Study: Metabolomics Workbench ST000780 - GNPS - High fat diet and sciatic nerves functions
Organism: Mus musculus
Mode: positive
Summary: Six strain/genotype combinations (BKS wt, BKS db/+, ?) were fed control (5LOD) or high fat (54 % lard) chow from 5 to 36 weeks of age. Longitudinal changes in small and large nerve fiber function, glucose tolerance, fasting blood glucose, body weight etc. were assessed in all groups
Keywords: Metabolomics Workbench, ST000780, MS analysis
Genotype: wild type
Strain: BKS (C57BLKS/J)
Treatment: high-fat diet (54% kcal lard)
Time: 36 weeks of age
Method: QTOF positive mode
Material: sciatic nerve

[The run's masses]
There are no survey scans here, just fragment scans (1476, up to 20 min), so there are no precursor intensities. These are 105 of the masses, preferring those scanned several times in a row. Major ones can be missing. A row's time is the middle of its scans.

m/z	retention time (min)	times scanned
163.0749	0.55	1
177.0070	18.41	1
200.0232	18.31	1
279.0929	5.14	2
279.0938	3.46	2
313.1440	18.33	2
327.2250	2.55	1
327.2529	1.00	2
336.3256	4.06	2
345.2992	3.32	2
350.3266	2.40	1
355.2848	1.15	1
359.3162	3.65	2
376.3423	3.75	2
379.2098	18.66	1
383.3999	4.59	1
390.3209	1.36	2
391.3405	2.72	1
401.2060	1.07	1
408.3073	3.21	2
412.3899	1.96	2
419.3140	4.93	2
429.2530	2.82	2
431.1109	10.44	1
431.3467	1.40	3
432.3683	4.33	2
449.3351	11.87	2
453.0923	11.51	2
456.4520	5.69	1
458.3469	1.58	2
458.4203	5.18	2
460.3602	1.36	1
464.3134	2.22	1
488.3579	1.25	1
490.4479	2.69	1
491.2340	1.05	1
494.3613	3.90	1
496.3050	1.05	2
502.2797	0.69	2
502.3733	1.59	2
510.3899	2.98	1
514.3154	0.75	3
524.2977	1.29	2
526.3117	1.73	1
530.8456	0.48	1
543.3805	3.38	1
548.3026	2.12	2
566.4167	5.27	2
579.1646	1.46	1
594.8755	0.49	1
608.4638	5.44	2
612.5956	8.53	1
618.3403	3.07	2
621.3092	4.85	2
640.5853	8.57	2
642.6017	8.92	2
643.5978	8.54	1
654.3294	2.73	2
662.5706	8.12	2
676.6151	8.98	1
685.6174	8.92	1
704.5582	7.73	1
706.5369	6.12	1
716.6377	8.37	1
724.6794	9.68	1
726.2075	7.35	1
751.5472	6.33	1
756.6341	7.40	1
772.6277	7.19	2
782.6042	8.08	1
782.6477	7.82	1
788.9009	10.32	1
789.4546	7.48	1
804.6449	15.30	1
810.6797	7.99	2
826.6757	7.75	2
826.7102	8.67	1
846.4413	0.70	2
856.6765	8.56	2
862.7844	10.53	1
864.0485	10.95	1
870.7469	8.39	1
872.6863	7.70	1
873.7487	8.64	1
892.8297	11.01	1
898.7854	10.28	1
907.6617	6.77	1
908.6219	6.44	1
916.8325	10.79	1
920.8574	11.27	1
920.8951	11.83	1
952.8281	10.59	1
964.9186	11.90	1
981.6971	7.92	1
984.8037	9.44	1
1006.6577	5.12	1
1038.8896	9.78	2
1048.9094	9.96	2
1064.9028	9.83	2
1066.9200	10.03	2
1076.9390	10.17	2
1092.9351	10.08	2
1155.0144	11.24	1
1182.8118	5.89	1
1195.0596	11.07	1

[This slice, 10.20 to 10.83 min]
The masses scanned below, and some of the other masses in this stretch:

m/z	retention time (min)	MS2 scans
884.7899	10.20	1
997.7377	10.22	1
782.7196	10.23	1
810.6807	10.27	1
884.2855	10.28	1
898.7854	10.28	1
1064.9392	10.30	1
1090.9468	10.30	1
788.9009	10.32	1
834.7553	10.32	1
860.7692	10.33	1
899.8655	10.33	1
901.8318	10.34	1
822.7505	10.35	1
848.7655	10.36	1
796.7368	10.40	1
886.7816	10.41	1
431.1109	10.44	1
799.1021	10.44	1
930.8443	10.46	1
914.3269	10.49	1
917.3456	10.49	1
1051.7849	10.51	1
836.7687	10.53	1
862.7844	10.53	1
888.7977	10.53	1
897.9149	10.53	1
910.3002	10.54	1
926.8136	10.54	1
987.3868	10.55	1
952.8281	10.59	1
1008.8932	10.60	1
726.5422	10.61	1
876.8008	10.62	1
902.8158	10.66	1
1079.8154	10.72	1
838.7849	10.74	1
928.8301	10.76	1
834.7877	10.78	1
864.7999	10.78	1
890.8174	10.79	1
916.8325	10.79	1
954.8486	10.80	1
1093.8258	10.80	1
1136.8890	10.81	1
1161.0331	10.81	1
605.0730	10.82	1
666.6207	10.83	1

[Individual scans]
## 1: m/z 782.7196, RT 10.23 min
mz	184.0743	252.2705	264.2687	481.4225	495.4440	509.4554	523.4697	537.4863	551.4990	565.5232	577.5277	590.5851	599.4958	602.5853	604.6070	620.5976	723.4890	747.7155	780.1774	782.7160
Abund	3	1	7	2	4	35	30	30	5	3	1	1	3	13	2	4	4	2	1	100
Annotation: Lipid: TG 45:0 (C48H92O6, [M+NH4]+).
Peak formulas, by exact mass:
  782.7160: C48H96NO6+ precursor
  620.5976: C40H78NO3+ (C8H18O3 lost)
  604.6070: C40H78NO2+ (C8H18O4 lost)
  565.5232: C36H69O4+
  537.4863: C34H65O4+
  523.4697: C33H63O4+
  509.4554: C32H61O4+
  495.4440: C31H59O4+
  481.4225: C30H57O4+
  264.2687: C18H34N+

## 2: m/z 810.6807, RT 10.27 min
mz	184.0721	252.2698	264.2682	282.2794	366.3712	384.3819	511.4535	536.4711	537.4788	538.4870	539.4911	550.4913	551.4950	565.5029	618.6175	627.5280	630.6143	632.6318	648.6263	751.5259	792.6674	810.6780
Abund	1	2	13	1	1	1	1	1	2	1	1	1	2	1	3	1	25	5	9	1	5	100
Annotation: [M+H]+ of HexCer 18:1;O2/24:1, C48H91NO8 (rule-based lipid annotation).
Peak formulas, by exact mass:
  810.6780: C48H92NO8+ precursor
  792.6674: C48H90NO7+ (H2O lost)
  648.6263: C42H82NO3+ (C6H10O5 lost)
  632.6318: C42H82NO2+ (C6H10O6 lost)
  630.6143: C46H78+•
  618.6175: C41H80NO2+ (C7H12O6 lost)
  536.4711: C33H62NO4+
  264.2682: C18H34N+
  252.2698: C17H34N+

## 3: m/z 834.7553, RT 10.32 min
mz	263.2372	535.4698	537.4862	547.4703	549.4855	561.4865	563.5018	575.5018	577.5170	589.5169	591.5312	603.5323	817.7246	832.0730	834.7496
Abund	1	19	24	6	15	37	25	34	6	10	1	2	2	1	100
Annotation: triacylglycerol; TG 49:2; C52H96O6; [M+NH4]+.
Peak formulas, by exact mass:
  834.7496: C52H100NO6+ precursor
  817.7246: C52H97O6+ (NH3 lost)
  603.5323: C39H71O4+
  589.5169: C38H69O4+
  577.5170: C37H69O4+
  575.5018: C37H67O4+
  563.5018: C36H67O4+
  561.4865: C36H65O4+
  549.4855: C35H65O4+
  547.4703: C35H63O4+
  537.4862: C34H65O4+
  535.4698: C34H63O4+

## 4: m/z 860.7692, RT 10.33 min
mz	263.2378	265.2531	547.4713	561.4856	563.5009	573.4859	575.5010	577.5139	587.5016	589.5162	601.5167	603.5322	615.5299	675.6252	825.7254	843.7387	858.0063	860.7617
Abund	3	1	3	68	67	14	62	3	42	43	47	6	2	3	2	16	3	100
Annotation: Precursor ion composition C54H102NO6+; no structure assigned.
Peak formulas, by exact mass:
  675.6252: C44H83O4+ (C10H19NO2 lost)
  603.5322: C39H71O4+
  601.5167: C39H69O4+
  589.5162: C38H69O4+
  587.5016: C38H67O4+
  575.5010: C37H67O4+
  573.4859: C37H65O4+
  563.5009: C36H67O4+
  561.4856: C36H65O4+
  547.4713: C35H63O4+
  263.2378: C18H31O+

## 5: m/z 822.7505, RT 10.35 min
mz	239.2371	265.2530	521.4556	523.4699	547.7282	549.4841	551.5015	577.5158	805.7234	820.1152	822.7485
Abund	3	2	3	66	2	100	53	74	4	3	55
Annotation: Level 3: TG 48:1 | C51H96O6 | [M+NH4]+.
Peak formulas, by exact mass:
  822.7485: C51H100NO6+ precursor
  551.5015: C35H67O4+
  523.4699: C33H63O4+

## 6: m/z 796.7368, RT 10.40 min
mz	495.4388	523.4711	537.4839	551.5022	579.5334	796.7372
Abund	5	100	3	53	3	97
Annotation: Level 3: TG 46:0 | C49H94O6 | [M+NH4]+.
Peak formulas, by exact mass:
  796.7372: C49H98NO6+ precursor
  551.5022: C35H67O4+
  523.4711: C33H63O4+
  495.4388: C31H59O4+

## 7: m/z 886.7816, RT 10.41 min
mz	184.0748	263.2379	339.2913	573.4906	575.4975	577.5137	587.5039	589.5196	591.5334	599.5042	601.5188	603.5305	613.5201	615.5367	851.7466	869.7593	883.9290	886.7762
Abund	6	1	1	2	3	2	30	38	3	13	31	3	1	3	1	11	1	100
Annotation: triacylglycerol; TG 53:4; C56H100O6; [M+NH4]+.
Peak formulas, by exact mass:
  869.7593: C56H101O6+ (NH3 lost)
  615.5367: C40H71O4+
  601.5188: C39H69O4+
  599.5042: C39H67O4+
  591.5334: C38H71O4+
  589.5196: C38H69O4+
  587.5039: C38H67O4+
  573.4906: C37H65O4+

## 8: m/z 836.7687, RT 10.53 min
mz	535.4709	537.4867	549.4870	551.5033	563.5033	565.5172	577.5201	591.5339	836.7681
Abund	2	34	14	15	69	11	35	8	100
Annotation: triacylglycerol; TG 49:1; C52H98O6; [M+NH4]+.
Peak formulas, by exact mass:
  836.7681: C52H102NO6+ precursor
  591.5339: C38H71O4+
  577.5201: C37H69O4+
  565.5172: C36H69O4+
  563.5033: C36H67O4+
  551.5033: C35H67O4+
  549.4870: C35H65O4+
  537.4867: C34H65O4+

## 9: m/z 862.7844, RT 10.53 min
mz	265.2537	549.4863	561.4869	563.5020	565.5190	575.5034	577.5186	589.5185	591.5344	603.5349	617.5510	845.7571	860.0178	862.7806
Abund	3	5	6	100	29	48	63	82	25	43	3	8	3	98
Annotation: triacylglycerol; TG 51:2; C54H100O6; [M+NH4]+.
Peak formulas, by exact mass:
  862.7806: C54H104NO6+ precursor
  845.7571: C54H101O6+ (NH3 lost)
  603.5349: C39H71O4+
  591.5344: C38H71O4+
  589.5185: C38H69O4+
  577.5186: C37H69O4+
  575.5034: C37H67O4+
  565.5190: C36H69O4+
  563.5020: C36H67O4+
  561.4869: C36H65O4+
  549.4863: C35H65O4+

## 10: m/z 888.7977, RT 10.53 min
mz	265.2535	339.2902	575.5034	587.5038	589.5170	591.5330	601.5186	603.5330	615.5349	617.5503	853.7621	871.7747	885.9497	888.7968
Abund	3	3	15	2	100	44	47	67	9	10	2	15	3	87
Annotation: Level 3: TG 53:3 | C56H102O6 | [M+NH4]+.
Peak formulas, by exact mass:
  888.7968: C56H106NO6+ precursor
  871.7747: C56H103O6+ (NH3 lost)
  617.5503: C40H73O4+
  615.5349: C40H71O4+
  603.5330: C39H71O4+
  601.5186: C39H69O4+
  591.5330: C38H71O4+
  589.5170: C38H69O4+
  575.5034: C37H67O4+

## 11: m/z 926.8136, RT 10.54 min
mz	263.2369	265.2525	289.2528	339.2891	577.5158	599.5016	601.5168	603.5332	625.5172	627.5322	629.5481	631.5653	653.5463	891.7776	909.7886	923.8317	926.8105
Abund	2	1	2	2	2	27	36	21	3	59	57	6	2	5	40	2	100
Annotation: Level 3: TG 56:5 | C59H104O6 | [M+NH4]+.
Peak formulas, by exact mass:
  926.8105: C59H108NO6+ precursor
  909.7886: C59H105O6+ (NH3 lost)
  891.7776: C59H103O5+ (H2O + NH3 lost)
  631.5653: C41H75O4+
  629.5481: C41H73O4+
  627.5322: C41H71O4+
  625.5172: C41H69O4+
  603.5332: C39H71O4+
  601.5168: C39H69O4+
  599.5016: C39H67O4+

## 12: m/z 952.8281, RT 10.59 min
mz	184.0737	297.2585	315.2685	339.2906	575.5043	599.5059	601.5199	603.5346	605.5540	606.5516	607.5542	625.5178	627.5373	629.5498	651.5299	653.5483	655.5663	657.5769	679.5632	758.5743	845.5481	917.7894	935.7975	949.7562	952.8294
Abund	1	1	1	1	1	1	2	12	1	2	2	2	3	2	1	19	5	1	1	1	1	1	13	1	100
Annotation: Composition C61H110NO6+; not identified further. (p = 1.00).
Peak formulas, by exact mass:
  952.8294: C61H110NO6+ precursor
  679.5632: C45H75O4+
  655.5663: C43H75O4+
  653.5483: C43H73O4+
  629.5498: C41H73O4+
  627.5373: C41H71O4+
  625.5178: C41H69O4+
  606.5516: C38H72NO4+
  605.5540: C39H73O4+
  603.5346: C39H71O4+
  601.5199: C39H69O4+
  599.5059: C39H67O4+
  339.2906: C21H39O3+
  315.2685: C22H35O+

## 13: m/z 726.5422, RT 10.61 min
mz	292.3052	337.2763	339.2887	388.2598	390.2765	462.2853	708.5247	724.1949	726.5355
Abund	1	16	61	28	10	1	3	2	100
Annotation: Candidate ion formulas, none certain: C41H77NO7P+ 0.71. If right, neutral C41H76NO7P, [M+H]+. Under C41H77NO7P+: assigned product ions: 390.2765 C20H41NO4P+, 388.2598 C20H39NO4P+, 339.2887 C21H39O3+, 337.2763 C21H37O3+. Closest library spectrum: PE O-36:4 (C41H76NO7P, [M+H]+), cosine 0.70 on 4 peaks; too weak to name it. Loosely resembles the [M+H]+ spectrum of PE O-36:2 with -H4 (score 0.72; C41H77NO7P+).

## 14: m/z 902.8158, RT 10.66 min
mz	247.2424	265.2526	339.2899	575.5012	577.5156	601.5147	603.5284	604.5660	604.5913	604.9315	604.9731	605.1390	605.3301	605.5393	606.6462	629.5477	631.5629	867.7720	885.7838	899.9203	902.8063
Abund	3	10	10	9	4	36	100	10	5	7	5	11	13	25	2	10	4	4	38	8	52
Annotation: The ion is best explained as C57H108NO6+.
Peak formulas, by exact mass:
  629.5477: C41H73O4+
  605.5393: C38H71NO4+•
  604.5660: C39H74NO3+
  603.5284: C38H69NO4+•
  575.5012: C37H67O4+
  339.2899: C21H39O3+
  265.2526: C18H33O+

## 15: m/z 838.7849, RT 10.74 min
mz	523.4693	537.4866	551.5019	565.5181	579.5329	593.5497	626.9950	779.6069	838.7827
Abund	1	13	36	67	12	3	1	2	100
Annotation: triacylglycerol; TG 49:0; C52H100O6; [M+NH4]+.
Peak formulas, by exact mass:
  838.7827: C52H104NO6+ precursor
  593.5497: C38H73O4+
  579.5329: C37H71O4+
  565.5181: C36H69O4+
  551.5019: C35H67O4+
  537.4866: C34H65O4+

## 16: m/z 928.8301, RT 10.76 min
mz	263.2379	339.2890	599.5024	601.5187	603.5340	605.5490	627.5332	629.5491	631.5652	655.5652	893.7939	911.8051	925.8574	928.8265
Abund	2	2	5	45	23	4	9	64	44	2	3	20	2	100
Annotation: Level 3: TG 56:4 | C59H106O6 | [M+NH4]+.
Peak formulas, by exact mass:
  928.8265: C59H110NO6+ precursor
  911.8051: C59H107O6+ (NH3 lost)
  893.7939: C59H105O5+ (H2O + NH3 lost)
  631.5652: C41H75O4+
  629.5491: C41H73O4+
  627.5332: C41H71O4+
  605.5490: C39H73O4+
  603.5340: C39H71O4+
  601.5187: C39H69O4+
  599.5024: C39H67O4+

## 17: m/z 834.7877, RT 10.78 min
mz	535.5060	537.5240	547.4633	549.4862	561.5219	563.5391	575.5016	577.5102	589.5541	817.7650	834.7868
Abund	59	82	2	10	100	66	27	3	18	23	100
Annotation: Ion C53H104NO5+, likely [M+NH4]+ of C53H100O5; structure open. (p = 1.00).
Peak formulas, by exact mass:
  834.7868: C53H104NO5+ precursor
  817.7650: C53H101O5+ (NH3 lost)
  589.5541: C39H73O3+
  563.5391: C37H71O3+
  561.5219: C37H69O3+
  549.4862: C35H65O4+
  537.5240: C35H69O3+
  535.5060: C35H67O3+

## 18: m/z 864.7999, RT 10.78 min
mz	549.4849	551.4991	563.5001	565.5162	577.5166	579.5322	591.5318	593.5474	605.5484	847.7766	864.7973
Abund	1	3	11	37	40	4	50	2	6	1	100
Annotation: [M+NH4]+ of TG 51:1, C54H102O6 (rule-based lipid annotation).
Peak formulas, by exact mass:
  864.7973: C54H106NO6+ precursor
  605.5484: C39H73O4+
  593.5474: C38H73O4+
  591.5318: C38H71O4+
  579.5322: C37H71O4+
  577.5166: C37H69O4+
  565.5162: C36H69O4+

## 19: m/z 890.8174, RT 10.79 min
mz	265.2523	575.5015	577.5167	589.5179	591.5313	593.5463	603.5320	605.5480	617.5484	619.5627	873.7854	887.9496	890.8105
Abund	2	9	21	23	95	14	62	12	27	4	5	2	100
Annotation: Level 3: TG 53:2 | C56H104O6 | [M+NH4]+.
Peak formulas, by exact mass:
  890.8105: C56H108NO6+ precursor
  617.5484: C40H73O4+
  605.5480: C39H73O4+
  603.5320: C39H71O4+
  589.5179: C38H69O4+
  577.5167: C37H69O4+
  575.5015: C37H67O4+

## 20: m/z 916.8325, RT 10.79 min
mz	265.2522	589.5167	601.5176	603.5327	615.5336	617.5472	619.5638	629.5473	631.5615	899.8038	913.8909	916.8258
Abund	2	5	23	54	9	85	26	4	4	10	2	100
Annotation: Level 3: TG 55:3 | C58H106O6 | [M+NH4]+.
Peak formulas, by exact mass:
  916.8258: C58H110NO6+ precursor
  899.8038: C58H107O6+ (NH3 lost)
  629.5473: C41H73O4+
  619.5638: C40H75O4+
  617.5472: C40H73O4+
  615.5336: C40H71O4+
  603.5327: C39H71O4+
  601.5176: C39H69O4+
  589.5167: C38H69O4+

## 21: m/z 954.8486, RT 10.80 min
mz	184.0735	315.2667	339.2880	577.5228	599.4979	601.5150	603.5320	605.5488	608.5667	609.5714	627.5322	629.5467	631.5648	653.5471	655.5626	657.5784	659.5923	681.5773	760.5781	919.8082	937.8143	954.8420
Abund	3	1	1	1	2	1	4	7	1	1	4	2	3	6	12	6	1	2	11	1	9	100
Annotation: Level 4: C61H112NO6+.
Peak formulas, by exact mass:
  954.8420: C61H112NO6+ precursor
  919.8082: C61H107O5+ (H2O + NH3 lost)
  657.5784: C43H77O4+
  655.5626: C43H75O4+
  653.5471: C43H73O4+
  631.5648: C41H75O4+
  627.5322: C41H71O4+
  608.5667: C38H74NO4+
  605.5488: C39H73O4+
  603.5320: C39H71O4+
  577.5228: C37H69O4+
  339.2880: C21H39O3+
  315.2667: C22H35O+

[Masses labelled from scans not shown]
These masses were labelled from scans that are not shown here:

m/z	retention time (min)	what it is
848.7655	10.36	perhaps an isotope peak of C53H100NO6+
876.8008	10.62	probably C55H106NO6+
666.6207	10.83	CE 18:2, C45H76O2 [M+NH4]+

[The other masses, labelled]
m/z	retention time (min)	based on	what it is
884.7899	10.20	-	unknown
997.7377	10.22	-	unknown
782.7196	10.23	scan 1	TG 45:0, C48H92O6 [M+NH4]+
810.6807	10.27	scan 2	HexCer 18:1;O2/24:1, C48H91NO8 [M+H]+
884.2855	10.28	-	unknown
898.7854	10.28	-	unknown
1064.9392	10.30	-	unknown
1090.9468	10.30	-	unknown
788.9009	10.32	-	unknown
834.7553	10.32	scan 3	TG 49:2, C52H96O6 [M+NH4]+
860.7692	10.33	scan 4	C54H102NO6+
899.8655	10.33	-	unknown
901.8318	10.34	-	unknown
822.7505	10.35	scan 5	TG 48:1, C51H96O6 [M+NH4]+
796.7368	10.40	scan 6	TG 46:0, C49H94O6 [M+NH4]+
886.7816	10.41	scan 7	TG 53:4, C56H100O6 [M+NH4]+
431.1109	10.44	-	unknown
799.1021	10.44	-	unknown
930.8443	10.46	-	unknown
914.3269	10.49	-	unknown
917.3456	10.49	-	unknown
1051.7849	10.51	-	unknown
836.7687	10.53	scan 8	TG 49:1, C52H98O6 [M+NH4]+
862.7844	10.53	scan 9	TG 51:2, C54H100O6 [M+NH4]+
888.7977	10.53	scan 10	TG 53:3, C56H102O6 [M+NH4]+
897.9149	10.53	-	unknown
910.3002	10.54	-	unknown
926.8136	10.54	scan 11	TG 56:5, C59H104O6 [M+NH4]+
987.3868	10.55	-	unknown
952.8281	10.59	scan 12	C61H110NO6+
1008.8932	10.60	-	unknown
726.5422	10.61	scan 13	unknown
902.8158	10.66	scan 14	C57H108NO6+
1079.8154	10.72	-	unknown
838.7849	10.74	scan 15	TG 49:0, C52H100O6 [M+NH4]+
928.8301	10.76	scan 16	TG 56:4, C59H106O6 [M+NH4]+
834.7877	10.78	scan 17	probably C53H100O5 [M+NH4]+
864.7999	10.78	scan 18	TG 51:1, C54H102O6 [M+NH4]+
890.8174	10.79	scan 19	TG 53:2, C56H104O6 [M+NH4]+
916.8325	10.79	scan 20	TG 55:3, C58H106O6 [M+NH4]+
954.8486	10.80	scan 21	C61H112NO6+
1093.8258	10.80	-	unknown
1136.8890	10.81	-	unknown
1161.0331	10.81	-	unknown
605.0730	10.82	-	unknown